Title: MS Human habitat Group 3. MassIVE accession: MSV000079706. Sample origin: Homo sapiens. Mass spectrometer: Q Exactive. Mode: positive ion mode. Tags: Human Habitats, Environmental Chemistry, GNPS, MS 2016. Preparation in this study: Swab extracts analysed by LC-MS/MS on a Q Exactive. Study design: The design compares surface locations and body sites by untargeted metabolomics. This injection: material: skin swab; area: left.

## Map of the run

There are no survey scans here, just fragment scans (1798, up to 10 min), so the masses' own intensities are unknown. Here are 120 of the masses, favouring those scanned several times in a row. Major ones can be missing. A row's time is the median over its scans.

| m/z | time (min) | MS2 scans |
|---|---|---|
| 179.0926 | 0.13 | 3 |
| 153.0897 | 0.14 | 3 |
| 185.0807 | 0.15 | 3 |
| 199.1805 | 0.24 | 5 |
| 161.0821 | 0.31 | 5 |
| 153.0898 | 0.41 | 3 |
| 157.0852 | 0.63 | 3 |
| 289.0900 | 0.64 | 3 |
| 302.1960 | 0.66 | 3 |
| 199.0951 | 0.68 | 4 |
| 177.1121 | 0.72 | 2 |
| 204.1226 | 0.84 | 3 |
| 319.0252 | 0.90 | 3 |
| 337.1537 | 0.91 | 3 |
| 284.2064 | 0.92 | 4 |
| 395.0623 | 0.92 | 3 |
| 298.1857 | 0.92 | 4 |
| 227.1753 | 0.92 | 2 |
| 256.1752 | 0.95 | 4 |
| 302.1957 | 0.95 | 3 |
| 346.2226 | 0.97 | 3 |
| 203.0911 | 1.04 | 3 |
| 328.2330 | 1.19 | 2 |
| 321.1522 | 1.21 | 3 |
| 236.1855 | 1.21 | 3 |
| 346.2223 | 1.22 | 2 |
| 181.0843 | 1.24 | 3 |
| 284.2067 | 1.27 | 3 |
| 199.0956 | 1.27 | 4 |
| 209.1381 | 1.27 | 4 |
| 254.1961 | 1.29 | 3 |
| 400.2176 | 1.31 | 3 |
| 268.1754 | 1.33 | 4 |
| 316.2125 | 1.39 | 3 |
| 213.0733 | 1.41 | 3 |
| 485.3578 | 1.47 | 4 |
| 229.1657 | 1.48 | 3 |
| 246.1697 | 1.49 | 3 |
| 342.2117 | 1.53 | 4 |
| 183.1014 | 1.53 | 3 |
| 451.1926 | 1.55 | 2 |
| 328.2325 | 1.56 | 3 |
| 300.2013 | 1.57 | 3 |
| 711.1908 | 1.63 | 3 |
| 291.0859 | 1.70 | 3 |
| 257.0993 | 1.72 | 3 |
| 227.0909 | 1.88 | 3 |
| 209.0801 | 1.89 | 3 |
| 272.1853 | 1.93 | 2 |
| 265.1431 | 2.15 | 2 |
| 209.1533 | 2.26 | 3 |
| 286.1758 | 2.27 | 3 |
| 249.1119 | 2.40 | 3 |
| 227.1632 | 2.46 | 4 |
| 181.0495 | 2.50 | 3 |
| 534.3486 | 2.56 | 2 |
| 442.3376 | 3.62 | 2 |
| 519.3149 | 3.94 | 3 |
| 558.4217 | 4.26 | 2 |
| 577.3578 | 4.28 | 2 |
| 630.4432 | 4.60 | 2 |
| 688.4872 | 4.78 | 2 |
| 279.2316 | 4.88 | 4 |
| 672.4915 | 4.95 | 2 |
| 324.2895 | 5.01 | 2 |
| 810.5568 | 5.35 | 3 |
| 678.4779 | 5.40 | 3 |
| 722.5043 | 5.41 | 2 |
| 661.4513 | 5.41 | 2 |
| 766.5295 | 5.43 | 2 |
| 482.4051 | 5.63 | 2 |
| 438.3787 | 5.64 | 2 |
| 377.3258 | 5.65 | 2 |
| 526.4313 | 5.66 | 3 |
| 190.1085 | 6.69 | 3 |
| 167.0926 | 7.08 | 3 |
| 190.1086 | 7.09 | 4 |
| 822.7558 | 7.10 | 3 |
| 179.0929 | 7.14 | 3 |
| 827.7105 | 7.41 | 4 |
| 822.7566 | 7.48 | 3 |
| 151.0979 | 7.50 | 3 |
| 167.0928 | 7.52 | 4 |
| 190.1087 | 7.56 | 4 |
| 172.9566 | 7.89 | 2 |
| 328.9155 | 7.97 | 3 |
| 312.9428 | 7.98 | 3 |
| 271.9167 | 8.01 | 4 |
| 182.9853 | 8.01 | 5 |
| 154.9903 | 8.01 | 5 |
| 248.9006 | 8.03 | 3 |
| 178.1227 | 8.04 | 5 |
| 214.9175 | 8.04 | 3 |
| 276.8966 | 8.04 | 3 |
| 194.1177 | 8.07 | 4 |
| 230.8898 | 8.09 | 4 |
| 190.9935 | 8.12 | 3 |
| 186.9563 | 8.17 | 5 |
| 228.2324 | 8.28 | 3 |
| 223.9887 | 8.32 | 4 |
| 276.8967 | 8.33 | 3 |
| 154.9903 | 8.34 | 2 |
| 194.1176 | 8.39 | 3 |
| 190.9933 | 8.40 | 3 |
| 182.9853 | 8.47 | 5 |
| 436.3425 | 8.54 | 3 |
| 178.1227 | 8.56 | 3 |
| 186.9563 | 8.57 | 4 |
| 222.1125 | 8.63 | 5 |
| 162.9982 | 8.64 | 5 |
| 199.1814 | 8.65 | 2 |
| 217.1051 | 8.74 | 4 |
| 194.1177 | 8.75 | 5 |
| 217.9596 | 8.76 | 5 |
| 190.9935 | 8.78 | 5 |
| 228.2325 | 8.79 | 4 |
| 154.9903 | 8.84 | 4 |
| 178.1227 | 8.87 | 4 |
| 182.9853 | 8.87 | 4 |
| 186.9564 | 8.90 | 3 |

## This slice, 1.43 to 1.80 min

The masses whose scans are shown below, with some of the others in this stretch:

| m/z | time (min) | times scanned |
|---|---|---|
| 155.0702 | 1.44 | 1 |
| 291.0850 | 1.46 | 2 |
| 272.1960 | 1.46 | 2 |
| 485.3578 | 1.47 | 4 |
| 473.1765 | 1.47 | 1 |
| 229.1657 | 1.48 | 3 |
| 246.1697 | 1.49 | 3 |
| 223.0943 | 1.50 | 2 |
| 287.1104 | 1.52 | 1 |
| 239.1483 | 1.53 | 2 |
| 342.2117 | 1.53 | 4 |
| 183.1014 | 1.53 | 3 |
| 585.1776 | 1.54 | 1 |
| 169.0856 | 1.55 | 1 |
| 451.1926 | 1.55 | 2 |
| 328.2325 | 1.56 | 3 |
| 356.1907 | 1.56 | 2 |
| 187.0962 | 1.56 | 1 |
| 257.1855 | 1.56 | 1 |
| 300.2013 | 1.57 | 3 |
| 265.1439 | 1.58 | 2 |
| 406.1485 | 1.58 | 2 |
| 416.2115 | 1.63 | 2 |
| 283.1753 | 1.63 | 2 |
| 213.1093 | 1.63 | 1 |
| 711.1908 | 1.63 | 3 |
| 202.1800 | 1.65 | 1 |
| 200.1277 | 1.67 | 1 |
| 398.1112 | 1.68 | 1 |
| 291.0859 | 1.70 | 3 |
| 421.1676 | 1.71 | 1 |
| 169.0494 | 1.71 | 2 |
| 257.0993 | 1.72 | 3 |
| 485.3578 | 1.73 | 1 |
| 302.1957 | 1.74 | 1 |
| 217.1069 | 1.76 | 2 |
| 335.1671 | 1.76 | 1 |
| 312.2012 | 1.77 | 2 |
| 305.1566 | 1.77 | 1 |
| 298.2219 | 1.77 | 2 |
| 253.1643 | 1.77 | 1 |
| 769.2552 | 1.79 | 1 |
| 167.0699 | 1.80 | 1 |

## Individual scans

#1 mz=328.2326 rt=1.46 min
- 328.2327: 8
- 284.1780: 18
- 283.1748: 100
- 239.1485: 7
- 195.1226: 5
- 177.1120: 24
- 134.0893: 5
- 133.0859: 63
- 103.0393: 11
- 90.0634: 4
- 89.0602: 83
Tentatively CCOCCOCCOCCOCCOCCOCCO (C14H30O7, [M+NH4]+). Likely class: Organooxygen compounds.
Peaks:
- m/z 89.0602 C4H9O2+
- m/z 103.0393 C4H7O3+
- m/z 195.1226 C8H19O5+
- m/z 239.1485 C10H23O6+ (C4H11NO lost)
- m/z 283.1748 C12H27O7+ (C2H7N lost)
- m/z 328.2327 precursor
Structure candidates for C14H30O7 [M+NH4]+, most likely first:
- CCOCCOCCOCCOCCOCCOCCO, p=62%
- something else, p=38%

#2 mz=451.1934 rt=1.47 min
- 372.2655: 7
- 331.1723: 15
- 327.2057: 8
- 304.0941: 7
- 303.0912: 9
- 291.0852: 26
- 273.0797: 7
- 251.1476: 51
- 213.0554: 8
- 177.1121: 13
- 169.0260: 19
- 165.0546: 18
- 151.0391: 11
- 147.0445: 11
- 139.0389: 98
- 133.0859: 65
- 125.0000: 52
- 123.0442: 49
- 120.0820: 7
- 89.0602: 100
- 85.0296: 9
Ion C16H36O12P+, likely [M+H]+ of C16H35O12P; structure open.
Peaks:
- m/z 89.0602 C4H9O2+
- m/z 123.0442 C7H7O2+
- m/z 125.0000 C2H6O4P+
- m/z 139.0389 C7H7O3+
- m/z 147.0445 C9H7O2+
- m/z 151.0391 C8H7O3+
- m/z 165.0546 C9H9O3+
- m/z 169.0260 C4H10O5P+
- m/z 213.0554 C13H9O3+
- m/z 291.0852 C8H20O9P+
Structure candidates for C16H35O12P [M+H]+, most likely first:
- O=P(O)(O)OCCOCCOCCOCCOCCOCCOCCOCCO (in silico), p=17%
- something else, p=83%

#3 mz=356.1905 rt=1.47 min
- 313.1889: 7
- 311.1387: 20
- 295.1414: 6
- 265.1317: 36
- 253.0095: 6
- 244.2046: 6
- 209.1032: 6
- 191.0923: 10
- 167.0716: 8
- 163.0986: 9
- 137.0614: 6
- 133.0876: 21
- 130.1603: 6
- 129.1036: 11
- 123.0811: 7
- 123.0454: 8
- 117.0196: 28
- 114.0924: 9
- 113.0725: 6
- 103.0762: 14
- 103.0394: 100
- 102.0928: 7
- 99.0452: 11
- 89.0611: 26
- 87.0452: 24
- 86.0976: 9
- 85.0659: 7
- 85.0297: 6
Best ion formula, uncertain: C14H30NO9+. This scan alone may not settle the call.
Peaks:
- m/z 85.0659 C5H9O+
- m/z 87.0452 C4H7O2+
- m/z 99.0452 C5H7O2+
- m/z 103.0394 C4H7O3+
- m/z 103.0762 C5H11O2+
- m/z 123.0811 C8H11O+
- m/z 167.0716 C9H11O3+
- m/z 191.0923 C8H15O5+
- m/z 209.1032 C8H17O6+
- m/z 265.1317 C14H19NO4+•

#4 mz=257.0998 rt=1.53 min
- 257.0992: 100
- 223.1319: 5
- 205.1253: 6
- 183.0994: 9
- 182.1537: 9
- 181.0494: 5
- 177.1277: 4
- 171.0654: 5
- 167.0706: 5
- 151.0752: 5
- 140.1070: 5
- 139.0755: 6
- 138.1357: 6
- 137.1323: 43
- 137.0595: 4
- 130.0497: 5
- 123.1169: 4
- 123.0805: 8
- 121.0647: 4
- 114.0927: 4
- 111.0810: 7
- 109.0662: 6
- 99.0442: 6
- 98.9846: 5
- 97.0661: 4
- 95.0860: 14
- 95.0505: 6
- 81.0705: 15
Best ion formula, uncertain: C10H18NaO6+. This ion alone may not settle the call.
Peaks:
- m/z 81.0705 C6H9+
- m/z 95.0860 C7H11+
- m/z 99.0442 C5H7O2+
- m/z 111.0810 C7H11O+
- m/z 121.0647 C8H9O+
- m/z 123.0805 C8H11O+
- m/z 137.0595 C8H9O2+
- m/z 139.0755 C8H11O2+
- m/z 151.0752 C9H11O2+
- m/z 167.0706 C9H11O3+
- m/z 171.0654 C8H11O4+
- m/z 183.0994 C8H16NaO3+ (C2H2O3 lost)
- m/z 257.0992 precursor

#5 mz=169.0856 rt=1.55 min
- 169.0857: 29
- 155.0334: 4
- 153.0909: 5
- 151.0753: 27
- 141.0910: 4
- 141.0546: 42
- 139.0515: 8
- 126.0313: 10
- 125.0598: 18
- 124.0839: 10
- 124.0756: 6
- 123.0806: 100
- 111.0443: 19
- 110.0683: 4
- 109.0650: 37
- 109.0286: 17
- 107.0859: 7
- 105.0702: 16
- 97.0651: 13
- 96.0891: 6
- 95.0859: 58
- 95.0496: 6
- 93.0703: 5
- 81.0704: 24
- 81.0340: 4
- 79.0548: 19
The ion is C9H13O3+.
Peaks:
- m/z 79.0548 C6H7+ (C3H6O3 lost)
- m/z 81.0340 C5H5O+ (C4H8O2 lost)
- m/z 81.0704 C6H9+ (C3H4O3 lost)
- m/z 93.0703 C7H9+ (C2H4O3 lost)
- m/z 95.0496 C6H7O+ (C3H6O2 lost)
- m/z 95.0859 C7H11+ (C2H2O3 lost)
- m/z 97.0651 C6H9O+ (C3H4O2 lost)
- m/z 105.0702 C8H9+ (CH2O2 + H2O lost)
- m/z 107.0859 C8H11+ (CH2O3 lost)
- m/z 109.0286 C6H5O2+ (C3H8O lost)
- m/z 109.0650 C7H9O+ (C2H4O2 lost)
- m/z 111.0443 C6H7O2+ (C3H6O lost)
- m/z 123.0806 C8H11O+ (CH2O2 lost)
- m/z 125.0598 C7H9O2+ (C2H4O lost)
- m/z 141.0546 C7H9O3+ (C2H4 lost)
- m/z 141.0910 C8H13O2+ (CO lost)
- m/z 151.0753 C9H11O2+ (H2O lost)
- m/z 169.0857 precursor

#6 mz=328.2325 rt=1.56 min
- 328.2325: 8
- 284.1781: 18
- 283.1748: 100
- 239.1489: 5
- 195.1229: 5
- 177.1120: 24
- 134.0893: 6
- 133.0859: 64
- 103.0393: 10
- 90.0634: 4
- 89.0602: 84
Tentatively CCOCCOCCOCCOCCOCCOCCO (C14H30O7, [M+NH4]+). Likely class: Organooxygen compounds.
Peaks:
- m/z 89.0602 C4H9O2+
- m/z 103.0393 C4H7O3+
- m/z 195.1229 C8H19O5+
- m/z 239.1489 C10H23O6+ (C4H11NO lost)
- m/z 283.1748 C12H27O7+ (C2H7N lost)
- m/z 328.2325 precursor
Structure candidates for C14H30O7 [M+NH4]+, most likely first:
- CCOCCOCCOCCOCCOCCOCCO, p=62%
- something else, p=38%

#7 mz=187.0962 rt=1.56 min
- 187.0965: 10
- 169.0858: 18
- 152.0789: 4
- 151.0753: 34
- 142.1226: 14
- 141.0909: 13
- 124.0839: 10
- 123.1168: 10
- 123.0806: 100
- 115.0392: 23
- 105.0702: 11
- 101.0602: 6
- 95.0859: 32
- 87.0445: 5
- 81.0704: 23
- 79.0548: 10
The ion is C9H15O4+.
Peaks:
- m/z 79.0548 C6H7+
- m/z 81.0704 C6H9+
- m/z 87.0445 C4H7O2+
- m/z 95.0859 C7H11+ (C2H4O4 lost)
- m/z 101.0602 C5H9O2+ (C4H6O2 lost)
- m/z 105.0702 C8H9+
- m/z 115.0392 C5H7O3+ (C4H8O lost)
- m/z 123.0806 C8H11O+ (CH2O2 + H2O lost)
- m/z 141.0909 C8H13O2+ (CH2O2 lost)
- m/z 151.0753 C9H11O2+ (2 H2O lost)
- m/z 169.0858 C9H13O3+ (H2O lost)
- m/z 187.0965 precursor

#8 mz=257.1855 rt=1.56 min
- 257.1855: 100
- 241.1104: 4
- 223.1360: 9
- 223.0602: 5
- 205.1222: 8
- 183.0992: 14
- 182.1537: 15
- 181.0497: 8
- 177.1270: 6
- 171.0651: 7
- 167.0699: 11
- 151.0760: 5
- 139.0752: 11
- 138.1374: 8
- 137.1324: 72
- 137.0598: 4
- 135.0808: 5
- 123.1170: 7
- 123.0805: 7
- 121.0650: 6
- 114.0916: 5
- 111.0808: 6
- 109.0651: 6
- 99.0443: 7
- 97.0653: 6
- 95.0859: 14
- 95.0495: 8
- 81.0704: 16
Losses from the precursor: C2H5NO2 to 182.1537. By mass alone: 137.1324 C10H17+, 123.1170 C9H15+, 123.0805 C8H11O+, 114.0916 C6H12NO+, 111.0808 C7H11O+, 109.0651 C7H9O+, 99.0443 C5H7O2+, 97.0653 C6H9O+, 95.0859 C7H11+, 95.0495 C6H7O+, 81.0704 C6H9+. Formula candidates: C13H25N2O3+, score 0.19. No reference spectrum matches.

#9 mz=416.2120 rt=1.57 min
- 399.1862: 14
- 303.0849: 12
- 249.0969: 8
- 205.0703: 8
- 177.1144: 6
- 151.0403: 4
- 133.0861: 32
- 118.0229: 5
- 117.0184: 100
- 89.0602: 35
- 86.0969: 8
Ion C16H34NO11+, likely [M+NH4]+ of C16H30O11; structure open.
Peaks:
- m/z 89.0602 C4H9O2+
- m/z 117.0184 C4H5O4+
- m/z 151.0403 C8H7O3+
- m/z 205.0703 C8H13O6+
- m/z 399.1862 C16H31O11+ (NH3 lost)
Structure candidates for C16H30O11 [M+NH4]+, most likely first:
- O=C(O)C(=O)OCCOCCOCCOCCOCCOCCOCCO (in silico), p=19%
- something else, p=81%

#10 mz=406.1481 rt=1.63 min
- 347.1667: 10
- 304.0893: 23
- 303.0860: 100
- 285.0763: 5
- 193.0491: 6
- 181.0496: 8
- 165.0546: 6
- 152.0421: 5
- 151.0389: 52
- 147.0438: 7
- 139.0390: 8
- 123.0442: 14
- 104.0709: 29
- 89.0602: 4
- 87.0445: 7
Ion C20H24NO8+, likely [M+H]+ of C20H23NO8; structure open. Likely class: Flavonoids.
Peaks:
- m/z 87.0445 C4H7O2+
- m/z 89.0602 C4H9O2+
- m/z 104.0709 C4H10NO2+
- m/z 123.0442 C7H7O2+
- m/z 139.0390 C7H7O3+
- m/z 147.0438 C9H7O2+
- m/z 151.0389 C8H7O3+
- m/z 165.0546 C9H9O3+
- m/z 181.0496 C9H9O4+
- m/z 193.0491 C10H9O4+
- m/z 285.0763 C16H13O5+
- m/z 303.0860 C16H15O6+
Structure candidates for C20H23NO8 [M+H]+, most likely first:
- O=C(O)CCCNCc1c(O)cc(O)c2c1OC(c1ccc(O)c(O)c1)C(O)C2 (in silico), p=20%
- something else, p=80%

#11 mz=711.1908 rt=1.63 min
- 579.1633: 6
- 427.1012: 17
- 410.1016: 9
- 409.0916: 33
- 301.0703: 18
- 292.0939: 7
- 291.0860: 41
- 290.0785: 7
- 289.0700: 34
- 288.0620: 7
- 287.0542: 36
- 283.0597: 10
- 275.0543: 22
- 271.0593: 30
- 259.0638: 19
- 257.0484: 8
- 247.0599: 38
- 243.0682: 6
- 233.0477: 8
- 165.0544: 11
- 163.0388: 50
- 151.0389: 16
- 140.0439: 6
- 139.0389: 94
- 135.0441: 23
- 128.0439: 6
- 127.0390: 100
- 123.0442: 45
Ion C35H35O16+, likely [M+H]+ of C35H34O16; structure open. Likely class: Flavonoids.
Peaks:
- m/z 123.0442 C7H7O2+
- m/z 127.0390 C6H7O3+
- m/z 135.0441 C8H7O2+
- m/z 139.0389 C7H7O3+
- m/z 151.0389 C8H7O3+
- m/z 163.0388 C9H7O3+
- m/z 165.0544 C9H9O3+
- m/z 247.0599 C13H11O5+
- m/z 291.0860 C15H15O6+
- m/z 301.0703 C16H13O6+
- m/z 409.0916 C22H17O8+
Structure candidates for C35H34O16 [M+H]+, most likely first:
- Oc1cc(O)c2c(c1)OC(c1ccc(O)c(O)c1)C(OC1OCC(O)C(O)C1O)C2c1c(O)cc(O)c2c1OC(c1ccc(O)c(O)c1)C(O)C2 (in silico), p=16%
- Oc1cc(O)c2c(c1)OC(c1ccc(O)c(O)c1)C(O)C2c1c(OC2OCC(O)C(O)C2O)cc(O)c2c1OC(c1ccc(O)c(O)c1)C(O)C2, p=6%
- something else, p=78%

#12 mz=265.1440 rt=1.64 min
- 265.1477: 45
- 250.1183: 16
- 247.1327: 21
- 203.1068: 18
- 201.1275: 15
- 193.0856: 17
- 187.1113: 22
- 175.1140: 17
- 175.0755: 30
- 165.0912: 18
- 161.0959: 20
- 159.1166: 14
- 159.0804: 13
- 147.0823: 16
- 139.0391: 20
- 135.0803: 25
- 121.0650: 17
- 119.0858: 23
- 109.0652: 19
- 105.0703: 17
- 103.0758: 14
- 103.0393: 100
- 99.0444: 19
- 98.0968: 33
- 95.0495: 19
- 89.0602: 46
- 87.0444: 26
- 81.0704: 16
Best ion formula, uncertain: C15H21O4+. This scan alone may not settle the call.
Peaks:
- m/z 81.0704 C6H9+
- m/z 87.0444 C4H7O2+
- m/z 95.0495 C6H7O+
- m/z 99.0444 C5H7O2+
- m/z 103.0393 C4H7O3+
- m/z 103.0758 C5H11O2+
- m/z 105.0703 C8H9+
- m/z 109.0652 C7H9O+
- m/z 119.0858 C9H11+
- m/z 121.0650 C8H9O+
- m/z 135.0803 C9H11O+
- m/z 139.0391 C7H7O3+
- m/z 159.0804 C11H11O+
- m/z 159.1166 C12H15+
- m/z 161.0959 C11H13O+
- m/z 165.0912 C10H13O2+
- m/z 175.0755 C11H11O2+ (C4H10O2 lost)
- m/z 187.1113 C13H15O+ (C2H6O3 lost)
- m/z 193.0856 C11H13O3+ (C4H8O lost)
- m/z 201.1275 C14H17O+ (CH2O2 + H2O lost)
- m/z 203.1068 C13H15O2+ (C2H6O2 lost)
- m/z 247.1327 C15H19O3+ (H2O lost)

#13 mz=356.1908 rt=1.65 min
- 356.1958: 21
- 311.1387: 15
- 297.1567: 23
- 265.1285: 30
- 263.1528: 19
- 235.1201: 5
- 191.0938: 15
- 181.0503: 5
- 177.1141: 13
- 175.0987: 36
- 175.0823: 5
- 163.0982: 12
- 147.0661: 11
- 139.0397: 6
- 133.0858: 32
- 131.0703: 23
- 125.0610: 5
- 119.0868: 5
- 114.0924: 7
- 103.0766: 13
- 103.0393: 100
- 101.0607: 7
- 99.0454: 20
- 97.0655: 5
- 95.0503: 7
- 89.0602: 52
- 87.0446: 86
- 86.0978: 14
The ion is C14H30NO9+.
Peaks:
- m/z 87.0446 C4H7O2+
- m/z 89.0602 C4H9O2+
- m/z 95.0503 C6H7O+
- m/z 97.0655 C6H9O+
- m/z 101.0607 C5H9O2+
- m/z 103.0393 C4H7O3+
- m/z 131.0703 C6H11O3+
- m/z 139.0397 C7H7O3+
- m/z 147.0661 C6H11O4+
- m/z 175.0987 C11H13NO+•
- m/z 181.0503 C9H9O4+
- m/z 191.0938 C11H13NO2+•
- m/z 265.1285 C11H21O7+ (C3H9NO2 lost)
- m/z 356.1958 precursor

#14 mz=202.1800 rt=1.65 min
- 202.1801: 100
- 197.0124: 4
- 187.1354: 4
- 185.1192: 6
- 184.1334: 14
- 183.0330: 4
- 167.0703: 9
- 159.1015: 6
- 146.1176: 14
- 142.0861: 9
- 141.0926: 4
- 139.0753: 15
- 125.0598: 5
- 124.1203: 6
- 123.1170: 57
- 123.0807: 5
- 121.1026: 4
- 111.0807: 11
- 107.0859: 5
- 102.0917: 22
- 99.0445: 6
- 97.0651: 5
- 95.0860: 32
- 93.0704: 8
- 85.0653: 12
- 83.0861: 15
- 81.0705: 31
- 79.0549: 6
The ion is C11H24NO2+.
Peaks:
- m/z 79.0549 C6H7+
- m/z 81.0705 C6H9+
- m/z 83.0861 C6H11+
- m/z 85.0653 C5H9O+
- m/z 93.0704 C7H9+
- m/z 95.0860 C7H11+
- m/z 97.0651 C6H9O+
- m/z 99.0445 C5H7O2+
- m/z 107.0859 C8H11+
- m/z 111.0807 C7H11O+
- m/z 123.1170 C9H15+
- m/z 202.1801 precursor

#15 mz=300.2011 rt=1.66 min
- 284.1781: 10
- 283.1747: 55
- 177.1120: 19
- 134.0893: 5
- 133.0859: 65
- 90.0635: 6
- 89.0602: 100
Hexaethylene glycol, OCCOCCOCCOCCOCCOCCO; C12H26O7, [M+NH4]+. No standard was run. Likely class: Organooxygen compounds.
Peaks:
- m/z 89.0602 C4H9O2+ (piece *CCOCCO)
- m/z 283.1747 C12H27O7+ (NH3 lost)
Structure candidates for C12H26O7 [M+NH4]+, most likely first:
- Hexaethylene glycol, OCCOCCOCCOCCOCCOCCO, p=93%
- something else, p=7%

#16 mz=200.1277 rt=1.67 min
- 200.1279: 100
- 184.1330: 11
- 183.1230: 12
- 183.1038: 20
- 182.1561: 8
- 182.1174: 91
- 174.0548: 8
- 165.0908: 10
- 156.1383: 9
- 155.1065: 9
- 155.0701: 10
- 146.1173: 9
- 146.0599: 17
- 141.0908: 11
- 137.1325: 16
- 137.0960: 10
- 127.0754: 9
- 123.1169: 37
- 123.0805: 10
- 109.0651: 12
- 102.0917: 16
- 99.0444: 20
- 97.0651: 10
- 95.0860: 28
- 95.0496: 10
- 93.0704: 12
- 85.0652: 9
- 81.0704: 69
The ion is C10H18NO3+.
Peaks:
- m/z 81.0704 C6H9+
- m/z 85.0652 C5H9O+
- m/z 93.0704 C7H9+
- m/z 95.0496 C6H7O+
- m/z 95.0860 C7H11+
- m/z 97.0651 C6H9O+
- m/z 99.0444 C5H7O2+
- m/z 109.0651 C7H9O+ (C3H9NO2 lost)
- m/z 123.0805 C8H11O+ (C2H7NO2 lost)
- m/z 123.1169 C9H15+ (CH3NO3 lost)
- m/z 127.0754 C7H11O2+ (C3H7NO lost)
- m/z 137.0960 C9H13O+ (CH5NO2 lost)
- m/z 141.0908 C8H13O2+ (C2H5NO lost)
- m/z 155.0701 C8H11O3+ (C2H7N lost)
- m/z 155.1065 C9H15O2+ (CH3NO lost)
- m/z 156.1383 C9H18NO+ (CO2 lost)
- m/z 165.0908 C10H13O2+ (H2O + NH3 lost)
- m/z 182.1174 C10H16NO2+ (H2O lost)
- m/z 200.1279 precursor

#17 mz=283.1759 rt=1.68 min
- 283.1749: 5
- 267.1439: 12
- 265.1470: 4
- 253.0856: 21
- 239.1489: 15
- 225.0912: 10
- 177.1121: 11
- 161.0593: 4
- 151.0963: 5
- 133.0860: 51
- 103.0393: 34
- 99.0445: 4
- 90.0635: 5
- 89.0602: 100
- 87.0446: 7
Elutes with scan 15, and the two masses fit one molecule, C12H26O7, as [M+NH4]+ there and [M+H]+ here. C12H26O7, [M+H]+: Hexaethylene glycol or an isomer (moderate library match). OCCOCCOCCOCCOCCOCCO.
Peaks:
- m/z 87.0446 C4H7O2+
- m/z 89.0602 C4H9O2+
- m/z 151.0963 C6H15O4+
- m/z 239.1489 C10H23O6+ (C2H4O lost)
- m/z 283.1749 precursor

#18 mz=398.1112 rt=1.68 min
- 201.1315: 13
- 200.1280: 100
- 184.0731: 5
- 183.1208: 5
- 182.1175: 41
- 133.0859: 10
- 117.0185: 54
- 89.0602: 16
Formula only (level 4): ion C14H24NO10S+; adduct uncertain.
Peaks:
- m/z 89.0602 C4H9O2+
- m/z 117.0185 C4H5O4+
- m/z 182.1175 C10H16NO2+
- m/z 200.1280 C10H18NO3+

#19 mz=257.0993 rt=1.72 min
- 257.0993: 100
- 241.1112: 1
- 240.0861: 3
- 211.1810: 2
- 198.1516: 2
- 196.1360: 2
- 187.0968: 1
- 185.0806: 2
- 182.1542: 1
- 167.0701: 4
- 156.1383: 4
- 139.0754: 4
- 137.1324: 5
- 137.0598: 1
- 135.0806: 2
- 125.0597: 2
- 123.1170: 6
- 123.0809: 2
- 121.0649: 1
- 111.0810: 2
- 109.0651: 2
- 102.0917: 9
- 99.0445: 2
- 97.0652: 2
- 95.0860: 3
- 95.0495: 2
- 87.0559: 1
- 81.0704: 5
Best ion formula, uncertain: C10H18NaO6+. This ion alone may not settle the call.
Peaks:
- m/z 81.0704 C6H9+
- m/z 95.0495 C6H7O+
- m/z 95.0860 C7H11+
- m/z 97.0652 C6H9O+
- m/z 99.0445 C5H7O2+
- m/z 109.0651 C7H9O+
- m/z 111.0810 C7H11O+
- m/z 121.0649 C8H9O+
- m/z 123.0809 C8H11O+
- m/z 125.0597 C7H9O2+
- m/z 135.0806 C9H11O+
- m/z 137.0598 C8H9O2+
- m/z 139.0754 C8H11O2+
- m/z 167.0701 C9H11O3+
- m/z 185.0806 C9H13O4+
- m/z 187.0968 C9H15O4+ (CH3NaO2 lost)
- m/z 257.0993 precursor

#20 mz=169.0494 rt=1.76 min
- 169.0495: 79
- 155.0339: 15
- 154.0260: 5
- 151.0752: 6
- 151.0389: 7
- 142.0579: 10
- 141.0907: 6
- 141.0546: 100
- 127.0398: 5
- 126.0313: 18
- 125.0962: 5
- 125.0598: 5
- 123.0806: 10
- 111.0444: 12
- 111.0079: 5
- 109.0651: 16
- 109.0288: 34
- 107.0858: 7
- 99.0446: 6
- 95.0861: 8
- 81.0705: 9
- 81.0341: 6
The ion is C8H9O4+.
Peaks:
- m/z 81.0341 C5H5O+ (C3H4O3 lost)
- m/z 81.0705 C6H9+ (C2O4 lost)
- m/z 99.0446 C5H7O2+ (C3H2O2 lost)
- m/z 109.0288 C6H5O2+ (C2H4O2 lost)
- m/z 111.0079 C5H3O3+ (C3H6O lost)
- m/z 111.0444 C6H7O2+ (C2H2O2 lost)
- m/z 125.0598 C7H9O2+ (CO2 lost)
- m/z 126.0313 C6H6O3+•
- m/z 127.0398 C6H7O3+ (C2H2O lost)
- m/z 141.0546 C7H9O3+ (CO lost)
- m/z 151.0389 C8H7O3+ (H2O lost)
- m/z 155.0339 C7H7O4+ (CH2 lost)
- m/z 169.0495 precursor

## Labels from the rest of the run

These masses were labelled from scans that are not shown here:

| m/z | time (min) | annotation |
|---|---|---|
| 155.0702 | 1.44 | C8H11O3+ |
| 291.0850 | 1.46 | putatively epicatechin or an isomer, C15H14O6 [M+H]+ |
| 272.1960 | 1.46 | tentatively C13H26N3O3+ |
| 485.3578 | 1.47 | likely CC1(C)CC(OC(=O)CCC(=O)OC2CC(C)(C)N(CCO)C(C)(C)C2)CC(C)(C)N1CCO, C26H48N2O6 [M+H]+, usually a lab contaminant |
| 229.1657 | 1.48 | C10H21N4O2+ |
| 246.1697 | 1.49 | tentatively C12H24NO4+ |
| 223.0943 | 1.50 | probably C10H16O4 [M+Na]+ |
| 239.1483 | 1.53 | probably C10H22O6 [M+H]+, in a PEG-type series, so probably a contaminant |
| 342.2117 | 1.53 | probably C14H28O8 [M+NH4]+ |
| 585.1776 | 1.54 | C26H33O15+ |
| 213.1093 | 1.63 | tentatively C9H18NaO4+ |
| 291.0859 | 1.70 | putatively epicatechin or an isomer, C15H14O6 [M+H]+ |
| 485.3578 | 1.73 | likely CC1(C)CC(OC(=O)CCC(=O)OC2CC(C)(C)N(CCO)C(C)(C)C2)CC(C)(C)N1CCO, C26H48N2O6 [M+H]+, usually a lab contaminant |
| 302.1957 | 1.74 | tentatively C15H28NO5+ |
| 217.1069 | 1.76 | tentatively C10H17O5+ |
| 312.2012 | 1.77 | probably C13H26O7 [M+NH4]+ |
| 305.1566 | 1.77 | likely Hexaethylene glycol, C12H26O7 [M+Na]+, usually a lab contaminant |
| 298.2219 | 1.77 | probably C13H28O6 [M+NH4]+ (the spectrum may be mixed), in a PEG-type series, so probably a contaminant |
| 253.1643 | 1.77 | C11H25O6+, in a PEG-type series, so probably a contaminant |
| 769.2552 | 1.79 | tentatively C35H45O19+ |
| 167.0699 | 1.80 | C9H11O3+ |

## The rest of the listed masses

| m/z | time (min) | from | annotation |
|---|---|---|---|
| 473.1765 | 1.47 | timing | probably [M+Na]+ of the molecule that gives 451.1926 (C16H35O12P) |
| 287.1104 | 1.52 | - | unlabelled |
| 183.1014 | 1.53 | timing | probably [M+H-H2O]+ of the molecule that gives 223.0943 (C10H16O4) |
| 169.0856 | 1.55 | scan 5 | C9H13O3+ |
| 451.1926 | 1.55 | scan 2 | probably C16H35O12P [M+H]+ |
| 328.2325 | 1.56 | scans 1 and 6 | tentatively CCOCCOCCOCCOCCOCCOCCO, C14H30O7 [M+NH4]+, usually a lab contaminant |
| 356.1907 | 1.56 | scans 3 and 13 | tentatively C14H30NO9+ |
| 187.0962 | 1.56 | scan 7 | C9H15O4+ |
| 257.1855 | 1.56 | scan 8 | unlabelled |
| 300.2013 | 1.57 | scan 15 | Hexaethylene glycol, C12H26O7 [M+NH4]+, usually a lab contaminant |
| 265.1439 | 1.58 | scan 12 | tentatively C15H21O4+ |
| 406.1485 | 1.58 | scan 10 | probably C20H23NO8 [M+H]+ |
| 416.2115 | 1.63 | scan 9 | probably C16H30O11 [M+NH4]+ |
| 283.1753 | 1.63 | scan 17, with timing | probably [M+H]+ of the molecule that gives 300.2013 (Hexaethylene glycol), usually a lab contaminant |
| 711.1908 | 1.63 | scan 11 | probably C35H34O16 [M+H]+ |
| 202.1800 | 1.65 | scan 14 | C11H24NO2+ |
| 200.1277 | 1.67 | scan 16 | C10H18NO3+ |
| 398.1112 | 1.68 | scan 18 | C14H24NO10S+ |
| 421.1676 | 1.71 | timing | probably [M+Na]+ of the molecule that gives 416.2115 (C16H30O11) |
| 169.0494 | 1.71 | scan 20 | C8H9O4+ |
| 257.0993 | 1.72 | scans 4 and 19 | tentatively C10H18NaO6+ |
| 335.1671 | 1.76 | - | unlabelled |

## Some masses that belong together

- At 1.50 min, 2 masses probably come from one molecule, C10H16O4: 223.0943 [M+Na]+ and 183.1014 [M+H-H2O]+.
- At 1.55 min, 2 masses probably come from one molecule, C16H35O12P: 451.1926 [M+H]+ and 473.1765 [M+Na]+.
- At 1.57 min, 2 masses probably come from one molecule, Hexaethylene glycol (C12H26O7), usually a lab contaminant: 300.2013 [M+NH4]+ and 283.1753 [M+H]+.
- At 1.63 min, 2 masses probably come from one molecule, C16H30O11: 416.2115 [M+NH4]+ and 421.1676 [M+Na]+.